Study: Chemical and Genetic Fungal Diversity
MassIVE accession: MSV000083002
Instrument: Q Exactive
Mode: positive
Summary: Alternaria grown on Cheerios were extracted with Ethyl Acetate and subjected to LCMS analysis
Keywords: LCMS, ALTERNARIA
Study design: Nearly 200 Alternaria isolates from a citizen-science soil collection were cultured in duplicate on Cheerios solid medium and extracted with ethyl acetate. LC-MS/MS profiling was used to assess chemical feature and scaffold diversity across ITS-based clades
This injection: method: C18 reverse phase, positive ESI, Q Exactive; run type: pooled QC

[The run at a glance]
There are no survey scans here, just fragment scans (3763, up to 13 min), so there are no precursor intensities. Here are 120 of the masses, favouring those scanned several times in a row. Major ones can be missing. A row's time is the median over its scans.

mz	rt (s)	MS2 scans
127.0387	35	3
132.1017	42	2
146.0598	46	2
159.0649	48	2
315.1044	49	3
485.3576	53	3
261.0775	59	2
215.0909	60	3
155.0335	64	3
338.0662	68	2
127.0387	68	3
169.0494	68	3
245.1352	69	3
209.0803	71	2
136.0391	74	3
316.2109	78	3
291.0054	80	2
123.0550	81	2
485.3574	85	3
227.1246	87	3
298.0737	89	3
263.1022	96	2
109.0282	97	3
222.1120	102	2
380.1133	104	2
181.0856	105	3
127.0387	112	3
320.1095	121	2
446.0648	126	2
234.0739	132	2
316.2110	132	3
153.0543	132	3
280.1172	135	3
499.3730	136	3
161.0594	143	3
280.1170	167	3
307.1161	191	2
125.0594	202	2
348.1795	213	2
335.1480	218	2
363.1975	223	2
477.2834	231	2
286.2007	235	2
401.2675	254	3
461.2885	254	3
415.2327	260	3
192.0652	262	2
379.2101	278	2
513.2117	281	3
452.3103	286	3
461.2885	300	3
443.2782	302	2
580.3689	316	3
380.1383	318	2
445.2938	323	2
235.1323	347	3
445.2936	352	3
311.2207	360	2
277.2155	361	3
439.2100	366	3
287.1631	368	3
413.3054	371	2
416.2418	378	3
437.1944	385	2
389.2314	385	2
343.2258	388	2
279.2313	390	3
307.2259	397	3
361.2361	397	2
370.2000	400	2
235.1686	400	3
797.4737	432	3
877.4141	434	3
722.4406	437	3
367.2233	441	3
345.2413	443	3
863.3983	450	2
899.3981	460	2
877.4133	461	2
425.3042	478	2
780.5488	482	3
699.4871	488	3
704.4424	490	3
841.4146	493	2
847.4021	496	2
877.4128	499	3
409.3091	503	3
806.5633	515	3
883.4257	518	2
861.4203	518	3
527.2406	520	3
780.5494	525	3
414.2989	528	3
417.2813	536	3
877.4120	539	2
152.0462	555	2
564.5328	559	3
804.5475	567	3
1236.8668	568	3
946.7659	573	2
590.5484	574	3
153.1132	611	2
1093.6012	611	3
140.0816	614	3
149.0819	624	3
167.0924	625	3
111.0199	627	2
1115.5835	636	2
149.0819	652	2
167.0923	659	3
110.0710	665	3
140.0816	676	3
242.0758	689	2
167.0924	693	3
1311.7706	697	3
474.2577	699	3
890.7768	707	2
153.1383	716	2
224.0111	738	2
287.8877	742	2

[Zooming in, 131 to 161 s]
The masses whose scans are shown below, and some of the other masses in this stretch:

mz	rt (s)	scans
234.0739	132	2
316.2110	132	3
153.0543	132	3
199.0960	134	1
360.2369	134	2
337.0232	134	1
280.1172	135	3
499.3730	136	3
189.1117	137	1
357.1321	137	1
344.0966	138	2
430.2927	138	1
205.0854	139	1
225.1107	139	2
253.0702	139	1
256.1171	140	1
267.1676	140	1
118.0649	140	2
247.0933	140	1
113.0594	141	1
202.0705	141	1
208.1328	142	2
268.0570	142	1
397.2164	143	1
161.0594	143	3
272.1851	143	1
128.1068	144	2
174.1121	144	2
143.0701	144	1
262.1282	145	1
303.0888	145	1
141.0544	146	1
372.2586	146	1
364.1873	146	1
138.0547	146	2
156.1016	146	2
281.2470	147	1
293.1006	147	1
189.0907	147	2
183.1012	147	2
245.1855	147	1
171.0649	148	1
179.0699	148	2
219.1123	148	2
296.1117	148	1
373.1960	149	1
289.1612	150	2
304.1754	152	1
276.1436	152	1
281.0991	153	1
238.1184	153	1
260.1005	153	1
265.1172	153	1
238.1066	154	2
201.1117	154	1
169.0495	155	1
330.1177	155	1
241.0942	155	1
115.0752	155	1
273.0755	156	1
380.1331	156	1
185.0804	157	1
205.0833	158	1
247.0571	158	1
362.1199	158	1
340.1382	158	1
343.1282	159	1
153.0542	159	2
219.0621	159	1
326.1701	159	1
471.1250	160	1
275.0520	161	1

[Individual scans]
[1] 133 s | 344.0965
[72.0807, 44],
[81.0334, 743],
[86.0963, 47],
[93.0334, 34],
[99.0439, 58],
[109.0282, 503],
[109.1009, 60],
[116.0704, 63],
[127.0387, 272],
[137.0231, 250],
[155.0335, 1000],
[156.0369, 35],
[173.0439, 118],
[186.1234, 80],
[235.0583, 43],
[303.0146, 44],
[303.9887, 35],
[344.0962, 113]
Ion C14H18NO9+, likely [M+NH4]+ of C14H14O9; structure open. Estimated probability 0.92.
Annotated peaks:
- 344.0962 C14H18NO9+ precursor
- 173.0439 C7H9O5+
- 155.0335 C7H7O4+
- 137.0231 C7H5O3+
- 127.0387 C6H7O3+
- 109.1009 C8H13+
- 109.0282 C6H5O2+
- 99.0439 C5H7O2+
- 81.0334 C5H5O+

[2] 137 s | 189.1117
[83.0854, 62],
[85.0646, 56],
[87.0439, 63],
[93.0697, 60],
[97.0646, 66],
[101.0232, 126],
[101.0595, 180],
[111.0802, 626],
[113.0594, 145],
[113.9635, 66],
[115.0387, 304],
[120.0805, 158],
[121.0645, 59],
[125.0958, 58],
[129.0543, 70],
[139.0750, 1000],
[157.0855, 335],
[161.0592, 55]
Mass differences fit CH4O to 157.0855. Candidate ion formulas, none certain: C9H17O4+ 0.65. The first would be C9H16O4 as [M+H]+. If C9H17O4+: peaks explained: 157.0855 C8H13O3+, 139.0750 C8H11O2+, 129.0543 C6H9O3+, 125.0958 C8H13O+, 121.0645 C8H9O+, 115.0387 C5H7O3+, 113.0594 C6H9O2+, 111.0802 C7H11O+, 101.0595 C5H9O2+, 101.0232 C4H5O3+, 97.0646 C6H9O+, 93.0697 C7H9+, 87.0439 C4H7O2+, 85.0646 C5H9O+, 83.0854 C6H11+. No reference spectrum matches.

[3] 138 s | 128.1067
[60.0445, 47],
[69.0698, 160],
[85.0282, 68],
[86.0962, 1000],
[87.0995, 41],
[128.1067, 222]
Ion formula C7H14NO+; adduct and structure open. Estimated probability 1.00.
Ranked candidates:
- 3-Amino-5-methylhexanoic acid, CC(C)CC(N)CC(=O)O as [M+H-H2O]+: 0.24
- 4-butylazetidin-2-one, CCCCC1CC(=O)N1 as [M+H]+: 0.05
- 3-Amino-4-methylhexanoic acid, CCC(C)C(N)CC(=O)O as [M+H-H2O]+: 0.04
- 4-(2-methylpropyl)azetidin-2-one, CC(C)CC1CC(=O)N1 as [M+H]+: 0.03
- none of these: 0.64
Annotated peaks:
- 128.1067 C7H14NO+ precursor
- 86.0962 C5H12N+ (C2H2O lost)
- 69.0698 C5H9+ (C2H5NO lost)
- 60.0445 C2H6NO+ (C5H8 lost)

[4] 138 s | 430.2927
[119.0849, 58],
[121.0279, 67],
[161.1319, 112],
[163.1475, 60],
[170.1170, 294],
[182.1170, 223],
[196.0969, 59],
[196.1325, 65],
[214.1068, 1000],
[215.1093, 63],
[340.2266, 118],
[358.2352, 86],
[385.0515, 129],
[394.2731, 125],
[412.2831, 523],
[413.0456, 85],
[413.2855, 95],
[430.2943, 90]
C26H39NO4, [M+H]+, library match (level 2). SMILES CCC(C)c1c(O)c(C(=O)C2C3C(C)CC(C)CC3C=CC2C2(C)OC2C)c(O)n1C.
Annotated peaks:
- 430.2943 C26H40NO4+ precursor
- 412.2831 C26H38NO3+ (H2O lost)
- 394.2731 C26H36NO2+ (2 H2O lost)
- 340.2266 C22H30NO2+ (C4H10O2 lost)
- 214.1068 C10H16NO4+
- 196.1325 C11H18NO2+
- 196.0969 C10H14NO3+ from *C(=O)c1c(O)c(C(C)CC)n(C)c1O
- 182.1170 C10H16NO2+
- 170.1170 C9H16NO2+ from *c1c(O)c(C(C)CC)n(C)c1O
- 163.1475 C12H19+
- 161.1319 C12H17+
- 119.0849 C9H11+

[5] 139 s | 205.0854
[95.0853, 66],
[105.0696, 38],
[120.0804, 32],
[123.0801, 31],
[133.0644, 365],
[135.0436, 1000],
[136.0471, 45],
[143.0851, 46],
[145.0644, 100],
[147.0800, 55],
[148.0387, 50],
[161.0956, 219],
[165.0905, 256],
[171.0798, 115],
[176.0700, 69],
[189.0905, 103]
Ion formula probably C12H13O3+. Estimated probability 0.86.
Annotated peaks:
- 161.0956 C11H13O+ (CO2 lost)
- 147.0800 C10H11O+ (C2H2O2 lost)
- 145.0644 C10H9O+ (C2H4O2 lost)
- 143.0851 C11H11+ (CH2O3 lost)
- 135.0436 C8H7O2+ (C4H6O lost)
- 133.0644 C9H9O+ (C3H4O2 lost)

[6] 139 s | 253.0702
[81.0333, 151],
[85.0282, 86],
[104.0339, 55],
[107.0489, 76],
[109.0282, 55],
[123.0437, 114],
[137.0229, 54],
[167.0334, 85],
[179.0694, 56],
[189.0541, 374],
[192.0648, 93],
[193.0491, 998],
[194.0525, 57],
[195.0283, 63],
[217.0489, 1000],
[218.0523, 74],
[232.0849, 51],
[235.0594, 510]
Ion C12H13O6+, likely [M+H]+ of C12H12O6; structure open. Estimated probability 0.98.
Ranked candidates for C12H12O6 [M+H]+:
- CC1(O)CC(=O)c2c(CC(=O)O)cc(O)cc2O1 (in silico): 0.12
- none of these: 0.88
Annotated peaks:
- 235.0594 C12H11O5+ (H2O lost)
- 217.0489 C12H9O4+ (2 H2O lost)
- 195.0283 C9H7O5+ (C3H6O lost)
- 193.0491 C10H9O4+ (C2H4O2 lost)
- 189.0541 C11H9O3+ (CH2O2 + H2O lost)
- 179.0694 C10H11O3+ (C2H2O3 lost)
- 167.0334 C8H7O4+ (C4H6O2 lost)
- 137.0229 C7H5O3+
- 123.0437 C7H7O2+
- 109.0282 C6H5O2+
- 107.0489 C7H7O+
- 85.0282 C4H5O2+
- 81.0333 C5H5O+

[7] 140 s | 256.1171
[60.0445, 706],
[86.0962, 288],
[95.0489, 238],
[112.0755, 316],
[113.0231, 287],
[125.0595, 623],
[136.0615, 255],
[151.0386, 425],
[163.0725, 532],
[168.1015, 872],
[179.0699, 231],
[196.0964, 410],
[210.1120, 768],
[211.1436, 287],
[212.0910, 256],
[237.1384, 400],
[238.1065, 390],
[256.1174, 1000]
Ion formula C12H18NO5+; adduct and structure open. Estimated probability 0.99.
Ranked candidates for C12H17NO5 [M+H]+:
- Rubrobramide, CC(C)CC12NC(=O)C3(O)C(=O)CC(C)(OC13)O2: 0.11
- none of these: 0.89
Annotated peaks:
- 256.1174 C12H18NO5+ precursor
- 238.1065 C12H16NO4+ (H2O lost)
- 212.0910 C10H14NO4+ (C2H4O lost)
- 210.1120 C11H16NO3+ (CH2O2 lost)
- 196.0964 C10H14NO3+ (C2H4O2 lost)
- 179.0699 C10H11O3+ (C2H7NO2 lost)
- 168.1015 C9H14NO2+ (C3H4O3 lost)
- 151.0386 C8H7O3+
- 125.0595 C7H9O2+
- 113.0231 C5H5O3+
- 112.0755 C6H10NO+
- 95.0489 C6H7O+
- 86.0962 C5H12N+
- 60.0445 C2H6NO+

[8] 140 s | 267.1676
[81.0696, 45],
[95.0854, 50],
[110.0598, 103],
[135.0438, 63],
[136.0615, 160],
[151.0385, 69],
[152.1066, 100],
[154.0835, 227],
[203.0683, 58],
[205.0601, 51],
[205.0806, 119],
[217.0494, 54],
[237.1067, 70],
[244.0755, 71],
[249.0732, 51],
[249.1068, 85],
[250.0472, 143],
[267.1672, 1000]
Ion formula probably C12H24N2NaO3+. This ion alone may not settle the call.

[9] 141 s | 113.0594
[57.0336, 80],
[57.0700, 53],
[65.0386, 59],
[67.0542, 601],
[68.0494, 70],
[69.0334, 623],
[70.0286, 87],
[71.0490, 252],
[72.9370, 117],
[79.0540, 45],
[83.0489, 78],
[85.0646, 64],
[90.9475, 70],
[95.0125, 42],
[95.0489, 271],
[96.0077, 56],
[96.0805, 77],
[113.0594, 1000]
Ion formula C6H9O2+; adduct and structure open. Estimated probability 1.00.
Annotated peaks:
- 113.0594 C6H9O2+ precursor
- 95.0489 C6H7O+ (H2O lost)
- 85.0646 C5H9O+ (CO lost)
- 83.0489 C5H7O+ (CH2O lost)
- 71.0490 C4H7O+ (C2H2O lost)
- 69.0334 C4H5O+ (C2H4O lost)
- 67.0542 C5H7+ (CH2O2 lost)
- 65.0386 C5H5+ (CH4O2 lost)
- 57.0700 C4H9+ (C2O2 lost)
- 57.0336 C3H5O+ (C3H4O lost)

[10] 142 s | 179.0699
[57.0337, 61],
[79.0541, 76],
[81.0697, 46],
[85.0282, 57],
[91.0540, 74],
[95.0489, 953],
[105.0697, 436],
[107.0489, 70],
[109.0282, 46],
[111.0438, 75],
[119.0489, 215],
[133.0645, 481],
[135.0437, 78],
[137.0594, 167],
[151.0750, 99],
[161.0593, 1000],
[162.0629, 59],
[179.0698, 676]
Ion formula C10H11O3+; adduct and structure open. Estimated probability 1.00.
Annotated peaks:
- 179.0698 C10H11O3+ precursor
- 161.0593 C10H9O2+ (H2O lost)
- 151.0750 C9H11O2+ (CO lost)
- 137.0594 C8H9O2+ (C2H2O lost)
- 135.0437 C8H7O2+ (C2H4O lost)
- 133.0645 C9H9O+ (CH2O2 lost)
- 119.0489 C8H7O+ (C2H4O2 lost)
- 111.0438 C6H7O2+ (C4H4O lost)
- 109.0282 C6H5O2+ (C4H6O lost)
- 107.0489 C7H7O+ (C3H4O2 lost)
- 105.0697 C8H9+ (C2H2O3 lost)
- 95.0489 C6H7O+ (C4H4O2 lost)
- 91.0540 C7H7+ (C3H4O3 lost)
- 85.0282 C4H5O2+ (C6H6O lost)
- 81.0697 C6H9+ (C4H2O3 lost)
- 79.0541 C6H7+
- 57.0337 C3H5O+

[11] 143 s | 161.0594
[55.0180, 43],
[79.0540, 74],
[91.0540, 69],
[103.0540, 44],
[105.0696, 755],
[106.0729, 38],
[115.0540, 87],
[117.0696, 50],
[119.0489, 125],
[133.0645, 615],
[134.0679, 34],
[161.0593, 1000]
Ion formula C10H9O2+; adduct and structure open. Estimated probability 1.00.
Ranked candidates for C10H8O2 [M+H]+:
- Viburtinal, Cc1cocc2c(C=O)ccc1-2: 0.09
- 3-methyl-1-benzofuran-7-carbaldehyde, Cc1coc2c(C=O)cccc12: 0.04
- none of these: 0.87
Annotated peaks:
- 161.0593 C10H9O2+ precursor
- 133.0645 C9H9O+ (CO lost)
- 119.0489 C8H7O+ (C2H2O lost)
- 117.0696 C9H9+ (CO2 lost)
- 115.0540 C9H7+ (CH2O2 lost)
- 105.0696 C8H9+ (C2O2 lost)
- 103.0540 C8H7+ (C2H2O2 lost)
- 91.0540 C7H7+ (C3H2O2 lost)
- 79.0540 C6H7+ (C4H2O2 lost)
- 55.0180 C3H3O+

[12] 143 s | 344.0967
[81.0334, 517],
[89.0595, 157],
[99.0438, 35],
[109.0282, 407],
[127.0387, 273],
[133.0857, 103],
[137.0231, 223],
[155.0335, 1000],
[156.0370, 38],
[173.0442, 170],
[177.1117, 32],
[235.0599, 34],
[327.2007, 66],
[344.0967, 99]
Ion formula C14H18NO9+; adduct and structure open. Estimated probability 0.98.
Annotated peaks:
- 344.0967 C14H18NO9+ precursor
- 173.0442 C7H9O5+
- 155.0335 C7H7O4+
- 137.0231 C7H5O3+
- 133.0857 C6H13O3+
- 127.0387 C6H7O3+
- 109.0282 C6H5O2+
- 89.0595 C4H9O2+
- 81.0334 C5H5O+

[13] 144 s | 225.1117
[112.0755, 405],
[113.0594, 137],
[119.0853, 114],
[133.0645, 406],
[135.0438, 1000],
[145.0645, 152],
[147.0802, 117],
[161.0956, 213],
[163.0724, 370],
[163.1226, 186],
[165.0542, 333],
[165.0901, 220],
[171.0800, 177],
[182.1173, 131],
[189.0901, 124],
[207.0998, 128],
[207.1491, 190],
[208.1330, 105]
Ion C12H17O4+, likely [M+H]+ of C12H16O4; structure open. Estimated probability 0.94.
Ranked candidates for C12H16O4 [M+H]+:
- 1-(1,3-Dihydro-4-hydroxy-1-isobenzofuran, CC(O)C(O)CC1OCc2c(O)cccc21: 0.06
- Vaccinol L, CC(O)C(O)CCc1cccc(O)c1C=O: 0.05
- none of these: 0.89
Annotated peaks:
- 189.0901 C12H13O2+ (2 H2O lost)
- 171.0800 C12H11O+ (3 H2O lost)
- 165.0901 C10H13O2+ (C2H4O2 lost)
- 165.0542 C9H9O3+ (C3H8O lost)
- 161.0956 C11H13O+ (CH2O2 + H2O lost)
- 147.0802 C10H11O+ (C2H6O3 lost)
- 145.0645 C10H9O+
- 135.0438 C8H7O2+ (C4H10O2 lost)
- 133.0645 C9H9O+ (C3H8O3 lost)
- 119.0853 C9H11+
- 113.0594 C6H9O2+

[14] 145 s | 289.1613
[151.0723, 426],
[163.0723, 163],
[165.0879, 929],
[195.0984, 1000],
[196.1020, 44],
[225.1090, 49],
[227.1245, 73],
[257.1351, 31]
Ion C10H21N6O4+, likely [M+H]+ of C10H20N6O4; structure open. Estimated probability 0.95.
Ranked candidates for C10H20N6O4 [M+H]+:
- COCN(CO)c1nc(N)nc(N(COC)COC)n1: 0.50
- COCNc1nc(NCOC)nc(N(CO)COC)n1: 0.13
- none of these: 0.37
Annotated peaks:
- 227.1245 C8H15N6O2+ (C2H6O2 lost)
- 225.1090 C8H13N6O2+
- 195.0984 C7H11N6O+

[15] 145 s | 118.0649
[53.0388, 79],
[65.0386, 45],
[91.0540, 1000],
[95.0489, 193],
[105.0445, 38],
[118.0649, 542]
Ion formula C8H8N+; adduct and structure open. Estimated probability 1.00.
Annotated peaks:
- 118.0649 C8H8N+ precursor
- 91.0540 C7H7+ (HCN lost)
- 65.0386 C5H5+ (C3H3N lost)
- 53.0388 C4H5+ (C4H3N lost)

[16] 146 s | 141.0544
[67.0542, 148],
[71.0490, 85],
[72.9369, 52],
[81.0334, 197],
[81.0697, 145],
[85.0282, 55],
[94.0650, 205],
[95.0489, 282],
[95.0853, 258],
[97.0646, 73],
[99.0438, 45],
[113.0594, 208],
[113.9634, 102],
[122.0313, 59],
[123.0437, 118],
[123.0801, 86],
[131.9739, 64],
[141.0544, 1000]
Ion formula C7H9O3+; adduct and structure open. Estimated probability 1.00.
Annotated peaks:
- 141.0544 C7H9O3+ precursor
- 123.0437 C7H7O2+ (H2O lost)
- 113.0594 C6H9O2+ (CO lost)
- 99.0438 C5H7O2+ (C2H2O lost)
- 97.0646 C6H9O+ (CO2 lost)
- 95.0489 C6H7O+ (CH2O2 lost)
- 85.0282 C4H5O2+ (C3H4O lost)
- 81.0334 C5H5O+ (C2H4O2 lost)
- 71.0490 C4H7O+ (C3H2O2 lost)
- 67.0542 C5H7+ (C2H2O3 lost)

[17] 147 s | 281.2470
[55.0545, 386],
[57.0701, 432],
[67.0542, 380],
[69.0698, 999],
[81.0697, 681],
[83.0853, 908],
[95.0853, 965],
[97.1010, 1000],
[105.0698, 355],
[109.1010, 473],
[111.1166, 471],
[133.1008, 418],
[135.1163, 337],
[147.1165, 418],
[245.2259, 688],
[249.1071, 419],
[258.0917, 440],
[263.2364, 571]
Ion formula C18H33O2+; adduct and structure open. Estimated probability 1.00. Likely class: Fatty Acyls.
Annotated peaks:
- 263.2364 C18H31O+ (H2O lost)
- 245.2259 C18H29+ (2 H2O lost)
- 147.1165 C11H15+
- 135.1163 C10H15+
- 133.1008 C10H13+
- 111.1166 C8H15+
- 109.1010 C8H13+
- 105.0698 C8H9+
- 97.1010 C7H13+
- 95.0853 C7H11+
- 83.0853 C6H11+
- 81.0697 C6H9+
- 69.0698 C5H9+
- 67.0542 C5H7+
- 57.0701 C4H9+
- 55.0545 C4H7+

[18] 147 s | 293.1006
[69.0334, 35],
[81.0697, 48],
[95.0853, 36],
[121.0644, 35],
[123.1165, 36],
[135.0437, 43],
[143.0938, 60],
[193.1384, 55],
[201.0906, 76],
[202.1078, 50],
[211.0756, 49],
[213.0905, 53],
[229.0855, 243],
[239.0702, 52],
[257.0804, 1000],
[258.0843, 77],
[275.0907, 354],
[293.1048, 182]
Level 3: C15H16O6 | [M+H]+ | Altenuene or isomer | COc1cc(O)c2c(c1)C1=CC(O)C(O)CC1(C)OC2=O.
Annotated peaks:
- 275.0907 C15H15O5+ (H2O lost)
- 257.0804 C15H13O4+ (2 H2O lost)
- 239.0702 C15H11O3+ (3 H2O lost)
- 229.0855 C14H13O3+ (CH2O2 + H2O lost)
- 213.0905 C14H13O2+ (CH4O4 lost)
- 211.0756 C14H11O2+
- 201.0906 C13H13O2+ (C2H4O4 lost)
- 69.0334 C4H5O+

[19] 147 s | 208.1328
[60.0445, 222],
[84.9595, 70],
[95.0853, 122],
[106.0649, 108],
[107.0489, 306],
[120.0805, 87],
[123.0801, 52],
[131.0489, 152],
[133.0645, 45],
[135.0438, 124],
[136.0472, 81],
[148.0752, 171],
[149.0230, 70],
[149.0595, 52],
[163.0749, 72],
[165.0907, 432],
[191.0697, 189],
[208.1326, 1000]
Ion formula C12H18NO2+; adduct and structure open. Estimated probability 0.93.
Annotated peaks:
- 208.1326 C12H18NO2+ precursor
- 165.0907 C10H13O2+ (C2H5N lost)
- 163.0749 C10H11O2+ (C2H7N lost)
- 149.0595 C9H9O2+ (C3H9N lost)
- 148.0752 C9H10NO+ (C3H8O lost)
- 135.0438 C8H7O2+ (C4H11N lost)
- 133.0645 C9H9O+ (C3H9NO lost)
- 131.0489 C9H7O+
- 123.0801 C8H11O+ (C4H7NO lost)
- 120.0805 C8H10N+ (C4H8O2 lost)
- 107.0489 C7H7O+
- 106.0649 C7H8N+
- 95.0853 C7H11+
- 60.0445 C2H6NO+

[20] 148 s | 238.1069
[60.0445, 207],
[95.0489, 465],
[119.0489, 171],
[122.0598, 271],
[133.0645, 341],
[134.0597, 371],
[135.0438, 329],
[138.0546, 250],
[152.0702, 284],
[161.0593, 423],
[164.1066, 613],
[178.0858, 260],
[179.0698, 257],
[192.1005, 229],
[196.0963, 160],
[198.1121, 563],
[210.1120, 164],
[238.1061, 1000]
Ion formula C12H16NO4+; adduct and structure open. Estimated probability 0.99.
Annotated peaks:
- 238.1061 C12H16NO4+ precursor
- 210.1120 C11H16NO3+ (CO lost)
- 196.0963 C10H14NO3+ (C2H2O lost)
- 192.1005 C11H14NO2+ (CH2O2 lost)
- 179.0698 C10H11O3+ (C2H5NO lost)
- 178.0858 C10H12NO2+ (C2H4O2 lost)
- 164.1066 C10H14NO+ (C2H2O3 lost)
- 161.0593 C10H9O2+ (C2H7NO2 lost)
- 152.0702 C8H10NO2+ (C4H6O2 lost)
- 138.0546 C7H8NO2+
- 135.0438 C8H7O2+
- 134.0597 C8H8NO+
- 133.0645 C9H9O+
- 122.0598 C7H8NO+
- 119.0489 C8H7O+
- 95.0489 C6H7O+
- 60.0445 C2H6NO+

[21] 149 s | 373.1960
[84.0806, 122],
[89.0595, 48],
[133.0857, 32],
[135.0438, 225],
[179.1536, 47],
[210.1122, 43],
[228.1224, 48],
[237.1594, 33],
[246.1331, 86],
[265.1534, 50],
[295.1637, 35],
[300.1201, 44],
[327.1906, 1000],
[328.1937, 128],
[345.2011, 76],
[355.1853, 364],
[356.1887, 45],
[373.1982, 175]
Ion C17H29N2O7+, likely [M+H]+ of C17H28N2O7; structure open. Estimated probability 0.93.
Annotated peaks:
- 373.1982 C17H29N2O7+ precursor
- 355.1853 C17H27N2O6+ (H2O lost)
- 345.2011 C16H29N2O6+ (CO lost)
- 327.1906 C16H27N2O5+ (CH2O2 lost)
- 265.1534 C14H21N2O3+
- 246.1331 C11H20NO5+
- 228.1224 C11H18NO4+
- 210.1122 C11H16NO3+
- 179.1536 C11H19N2+
- 135.0438 C8H7O2+
- 89.0595 C4H9O2+
- 84.0806 C5H10N+

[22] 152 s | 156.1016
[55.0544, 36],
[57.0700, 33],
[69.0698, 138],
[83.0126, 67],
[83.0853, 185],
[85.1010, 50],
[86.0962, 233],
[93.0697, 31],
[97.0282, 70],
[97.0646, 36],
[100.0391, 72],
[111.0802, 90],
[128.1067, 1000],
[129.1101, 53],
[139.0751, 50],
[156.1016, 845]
Ion formula C8H14NO2+; adduct and structure open. Estimated probability 1.00.
Annotated peaks:
- 156.1016 C8H14NO2+ precursor
- 139.0751 C8H11O2+ (NH3 lost)
- 128.1067 C7H14NO+ (CO lost)
- 111.0802 C7H11O+ (CH3NO lost)
- 100.0391 C4H6NO2+ (C4H8 lost)
- 97.0282 C5H5O2+ (C3H9N lost)
- 86.0962 C5H12N+ (C3H2O2 lost)
- 85.1010 C6H13+ (C2HNO2 lost)
- 83.0853 C6H11+ (C2H3NO2 lost)
- 83.0126 C4H3O2+ (C4H11N lost)
- 69.0698 C5H9+ (C3H5NO2 lost)

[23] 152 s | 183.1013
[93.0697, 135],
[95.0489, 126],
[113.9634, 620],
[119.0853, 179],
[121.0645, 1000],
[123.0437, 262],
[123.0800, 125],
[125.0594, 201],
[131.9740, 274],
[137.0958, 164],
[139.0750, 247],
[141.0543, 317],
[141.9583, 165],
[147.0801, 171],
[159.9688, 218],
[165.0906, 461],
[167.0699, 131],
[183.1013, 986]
Ion formula C10H15O3+; adduct and structure open. Estimated probability 1.00.
Annotated peaks:
- 183.1013 C10H15O3+ precursor
- 167.0699 C9H11O3+ (CH4 lost)
- 165.0906 C10H13O2+ (H2O lost)
- 147.0801 C10H11O+ (2 H2O lost)
- 141.0543 C7H9O3+ (C3H6 lost)
- 139.0750 C8H11O2+ (C2H4O lost)
- 137.0958 C9H13O+ (CH2O2 lost)
- 125.0594 C7H9O2+ (C3H6O lost)
- 123.0800 C8H11O+ (C2H4O2 lost)
- 123.0437 C7H7O2+ (C3H8O lost)
- 121.0645 C8H9O+ (C2H6O2 lost)
- 119.0853 C9H11+ (CH2O2 + H2O lost)
- 95.0489 C6H7O+ (C4H8O2 lost)
- 93.0697 C7H9+ (C3H6O3 lost)

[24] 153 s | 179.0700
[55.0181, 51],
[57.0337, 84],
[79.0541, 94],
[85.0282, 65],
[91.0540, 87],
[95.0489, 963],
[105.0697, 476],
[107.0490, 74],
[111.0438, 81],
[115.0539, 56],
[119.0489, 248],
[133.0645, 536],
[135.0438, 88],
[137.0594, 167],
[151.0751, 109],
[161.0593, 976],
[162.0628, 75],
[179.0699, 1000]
Ion formula C10H11O3+; adduct and structure open. Estimated probability 1.00.
Annotated peaks:
- 179.0699 C10H11O3+ precursor
- 161.0593 C10H9O2+ (H2O lost)
- 151.0751 C9H11O2+ (CO lost)
- 137.0594 C8H9O2+ (C2H2O lost)
- 135.0438 C8H7O2+ (C2H4O lost)
- 133.0645 C9H9O+ (CH2O2 lost)
- 119.0489 C8H7O+ (C2H4O2 lost)
- 115.0539 C9H7+ (CH2O2 + H2O lost)
- 111.0438 C6H7O2+ (C4H4O lost)
- 107.0490 C7H7O+ (C3H4O2 lost)
- 105.0697 C8H9+ (C2H2O3 lost)
- 95.0489 C6H7O+ (C4H4O2 lost)
- 91.0540 C7H7+ (C3H4O3 lost)
- 85.0282 C4H5O2+ (C6H6O lost)
- 79.0541 C6H7+
- 57.0337 C3H5O+
- 55.0181 C3H3O+

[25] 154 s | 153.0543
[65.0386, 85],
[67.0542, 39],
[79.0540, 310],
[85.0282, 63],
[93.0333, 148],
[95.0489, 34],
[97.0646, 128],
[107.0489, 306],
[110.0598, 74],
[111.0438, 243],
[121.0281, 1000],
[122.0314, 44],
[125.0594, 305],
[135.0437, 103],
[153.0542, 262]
Ion formula C8H9O3+; adduct and structure open. Estimated probability 1.00.
Annotated peaks:
- 153.0542 C8H9O3+ precursor
- 135.0437 C8H7O2+ (H2O lost)
- 125.0594 C7H9O2+ (CO lost)
- 121.0281 C7H5O2+ (CH4O lost)
- 111.0438 C6H7O2+ (C2H2O lost)
- 107.0489 C7H7O+ (CH2O2 lost)
- 97.0646 C6H9O+ (C2O2 lost)
- 93.0333 C6H5O+ (C2H4O2 lost)
- 85.0282 C4H5O2+ (C4H4O lost)
- 79.0540 C6H7+ (C2H2O3 lost)
- 65.0386 C5H5+ (C3H4O3 lost)

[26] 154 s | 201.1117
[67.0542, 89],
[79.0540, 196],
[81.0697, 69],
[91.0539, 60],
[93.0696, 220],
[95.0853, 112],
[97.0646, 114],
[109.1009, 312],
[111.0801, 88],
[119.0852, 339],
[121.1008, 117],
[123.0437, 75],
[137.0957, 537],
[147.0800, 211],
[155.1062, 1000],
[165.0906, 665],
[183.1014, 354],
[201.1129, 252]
Level 3: related to the [M+H-H2O]+ ion of Sebacic acid, O=C(O)CCCCCCCCC(=O)O, with +O (+15.9949 Da). Ion formula C10H17O4+. The formula is firmer than the structure.
Annotated peaks:
- 201.1129 C10H17O4+ precursor
- 183.1014 C10H15O3+ (H2O lost)
- 165.0906 C10H13O2+ (2 H2O lost)
- 155.1062 C9H15O2+ (CH2O2 lost)
- 147.0800 C10H11O+ (3 H2O lost)
- 137.0957 C9H13O+ (CH2O2 + H2O lost)
- 121.1008 C9H13+ (CH4O4 lost)
- 119.0852 C9H11+
- 111.0801 C7H11O+ (C3H6O3 lost)
- 97.0646 C6H9O+
- 95.0853 C7H11+
- 93.0696 C7H9+
- 81.0697 C6H9+
- 79.0540 C6H7+
- 67.0542 C5H7+

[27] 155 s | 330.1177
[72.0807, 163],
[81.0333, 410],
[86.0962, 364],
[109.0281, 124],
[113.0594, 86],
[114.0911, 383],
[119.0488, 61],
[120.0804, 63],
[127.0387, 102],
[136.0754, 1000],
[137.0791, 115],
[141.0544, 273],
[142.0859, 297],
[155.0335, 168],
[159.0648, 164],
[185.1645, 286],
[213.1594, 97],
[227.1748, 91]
Ion formula probably C14H20NO8+. This scan alone may not settle the call. Estimated probability 0.88.
Annotated peaks:
- 159.0648 C7H11O4+
- 155.0335 C7H7O4+
- 141.0544 C7H9O3+
- 127.0387 C6H7O3+
- 119.0488 C8H7O+
- 113.0594 C6H9O2+
- 109.0281 C6H5O2+
- 81.0333 C5H5O+

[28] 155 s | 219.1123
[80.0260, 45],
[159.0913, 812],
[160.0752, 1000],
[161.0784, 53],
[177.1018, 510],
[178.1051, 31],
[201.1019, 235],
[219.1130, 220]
Ion C12H15N2O2+, likely [M+H]+ of C12H14N2O2; structure open. Estimated probability 0.85. Likely class: Indoles and derivatives.
Annotated peaks:
- 219.1130 C12H15N2O2+ precursor
- 201.1019 C12H13N2O+ (H2O lost)
- 177.1018 C10H13N2O+ (C2H2O lost)
- 160.0752 C10H10NO+ (C2H5NO lost)
- 159.0913 C10H11N2+ (C2H4O2 lost)

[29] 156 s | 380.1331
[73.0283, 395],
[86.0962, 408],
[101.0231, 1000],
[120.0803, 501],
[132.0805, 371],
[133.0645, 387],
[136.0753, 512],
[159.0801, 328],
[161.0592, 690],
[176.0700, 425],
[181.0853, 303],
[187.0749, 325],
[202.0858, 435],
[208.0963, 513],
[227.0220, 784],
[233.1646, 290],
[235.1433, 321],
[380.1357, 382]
Ion C18H22NO8+, likely [M+H]+ of C18H21NO8; structure open. This scan alone may not settle the call. Estimated probability 0.72.
Ranked candidates for C18H21NO8 [M+H]+:
- CCC=C1C=CC(=O)C(OC(=O)CCC(=O)O)C12C(=O)N(OC)C1(C)OC21 (in silico): 0.11
- none of these: 0.89
Annotated peaks:
- 380.1357 C18H22NO8+ precursor
- 208.0963 C11H14NO3+
- 202.0858 C12H12NO2+
- 187.0749 C12H11O2+
- 181.0853 C10H13O3+
- 176.0700 C10H10NO2+
- 161.0592 C10H9O2+
- 159.0801 C11H11O+
- 136.0753 C8H10NO+
- 133.0645 C9H9O+
- 132.0805 C9H10N+
- 120.0803 C8H10N+
- 101.0231 C4H5O3+
- 86.0962 C5H12N+
- 73.0283 C3H5O2+

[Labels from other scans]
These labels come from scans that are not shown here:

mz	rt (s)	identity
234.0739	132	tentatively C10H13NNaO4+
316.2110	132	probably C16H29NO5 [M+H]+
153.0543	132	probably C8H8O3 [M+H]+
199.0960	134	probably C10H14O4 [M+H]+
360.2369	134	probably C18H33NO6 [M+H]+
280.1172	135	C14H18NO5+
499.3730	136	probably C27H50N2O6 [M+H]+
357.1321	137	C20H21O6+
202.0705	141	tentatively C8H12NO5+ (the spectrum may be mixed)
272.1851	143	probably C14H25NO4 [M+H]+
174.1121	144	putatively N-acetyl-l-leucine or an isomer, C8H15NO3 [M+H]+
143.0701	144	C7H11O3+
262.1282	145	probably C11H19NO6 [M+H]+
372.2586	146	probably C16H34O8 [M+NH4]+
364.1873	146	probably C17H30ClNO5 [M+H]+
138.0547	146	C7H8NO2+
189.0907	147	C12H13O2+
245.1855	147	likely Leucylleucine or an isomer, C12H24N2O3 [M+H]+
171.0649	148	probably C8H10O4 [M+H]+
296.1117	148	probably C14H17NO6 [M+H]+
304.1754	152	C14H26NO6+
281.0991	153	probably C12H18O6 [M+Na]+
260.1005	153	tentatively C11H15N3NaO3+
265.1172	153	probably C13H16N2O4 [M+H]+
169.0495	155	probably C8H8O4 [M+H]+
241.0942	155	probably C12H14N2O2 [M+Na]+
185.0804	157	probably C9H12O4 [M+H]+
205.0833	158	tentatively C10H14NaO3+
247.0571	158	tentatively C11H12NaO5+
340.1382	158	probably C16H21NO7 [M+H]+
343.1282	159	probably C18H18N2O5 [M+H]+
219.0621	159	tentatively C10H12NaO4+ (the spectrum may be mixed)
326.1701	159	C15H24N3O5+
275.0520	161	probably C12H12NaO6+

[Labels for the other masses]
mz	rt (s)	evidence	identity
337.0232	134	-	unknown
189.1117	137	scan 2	unknown
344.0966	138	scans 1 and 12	probably C14H14O9 [M+NH4]+
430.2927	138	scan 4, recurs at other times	putatively CCC(C)c1c(O)c(C(=O)C2C3C(C)CC(C)CC3C=CC2C2(C)OC2C)c(O)n1C, C26H39NO4 [M+H]+ (perhaps background, or a peak's tail)
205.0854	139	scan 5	tentatively C12H13O3+
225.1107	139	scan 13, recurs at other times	probably C12H16O4 [M+H]+ (perhaps background, or a peak's tail)
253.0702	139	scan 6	probably C12H12O6 [M+H]+
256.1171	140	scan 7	C12H18NO5+
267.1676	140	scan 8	tentatively C12H24N2NaO3+
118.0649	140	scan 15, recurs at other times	C8H8N+ (perhaps background, or a peak's tail)
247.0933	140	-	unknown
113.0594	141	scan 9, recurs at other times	C6H9O2+ (perhaps background, or a peak's tail)
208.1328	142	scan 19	C12H18NO2+
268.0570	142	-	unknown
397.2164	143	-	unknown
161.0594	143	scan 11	C10H9O2+
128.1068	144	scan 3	C7H14NO+
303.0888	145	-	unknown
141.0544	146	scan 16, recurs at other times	C7H9O3+ (perhaps background, or a peak's tail)
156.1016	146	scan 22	C8H14NO2+
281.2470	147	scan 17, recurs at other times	C18H33O2+ (perhaps background, or a peak's tail)
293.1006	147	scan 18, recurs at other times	tentatively Altenuene or an isomer, C15H16O6 [M+H]+ (perhaps background, or a peak's tail)
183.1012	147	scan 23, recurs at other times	C10H15O3+ (perhaps background, or a peak's tail)
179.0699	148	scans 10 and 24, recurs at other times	C10H11O3+ (perhaps background, or a peak's tail)
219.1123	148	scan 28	probably C12H14N2O2 [M+H]+
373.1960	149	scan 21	probably C17H28N2O7 [M+H]+
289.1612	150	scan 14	probably C10H20N6O4 [M+H]+
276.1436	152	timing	probably [M+NH4]+ of the molecule that gives 281.0991 (C12H18O6)
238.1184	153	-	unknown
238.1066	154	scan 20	C12H16NO4+
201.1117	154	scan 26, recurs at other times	C10H17O4+ (perhaps background, or a peak's tail)
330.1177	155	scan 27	tentatively C14H20NO8+
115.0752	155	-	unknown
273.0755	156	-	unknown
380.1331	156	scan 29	probably C18H21NO8 [M+H]+
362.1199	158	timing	probably [M+Na]+ of the molecule that gives 340.1382 (C16H21NO7)
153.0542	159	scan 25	C8H9O3+
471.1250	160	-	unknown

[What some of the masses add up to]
- At 153 s, 2 masses probably come from one molecule, C12H18O6: 281.0991 [M+Na]+ and 276.1436 [M+NH4]+.
- At 158 s, 2 masses probably come from one molecule, C16H21NO7: 340.1382 [M+H]+ and 362.1199 [M+Na]+.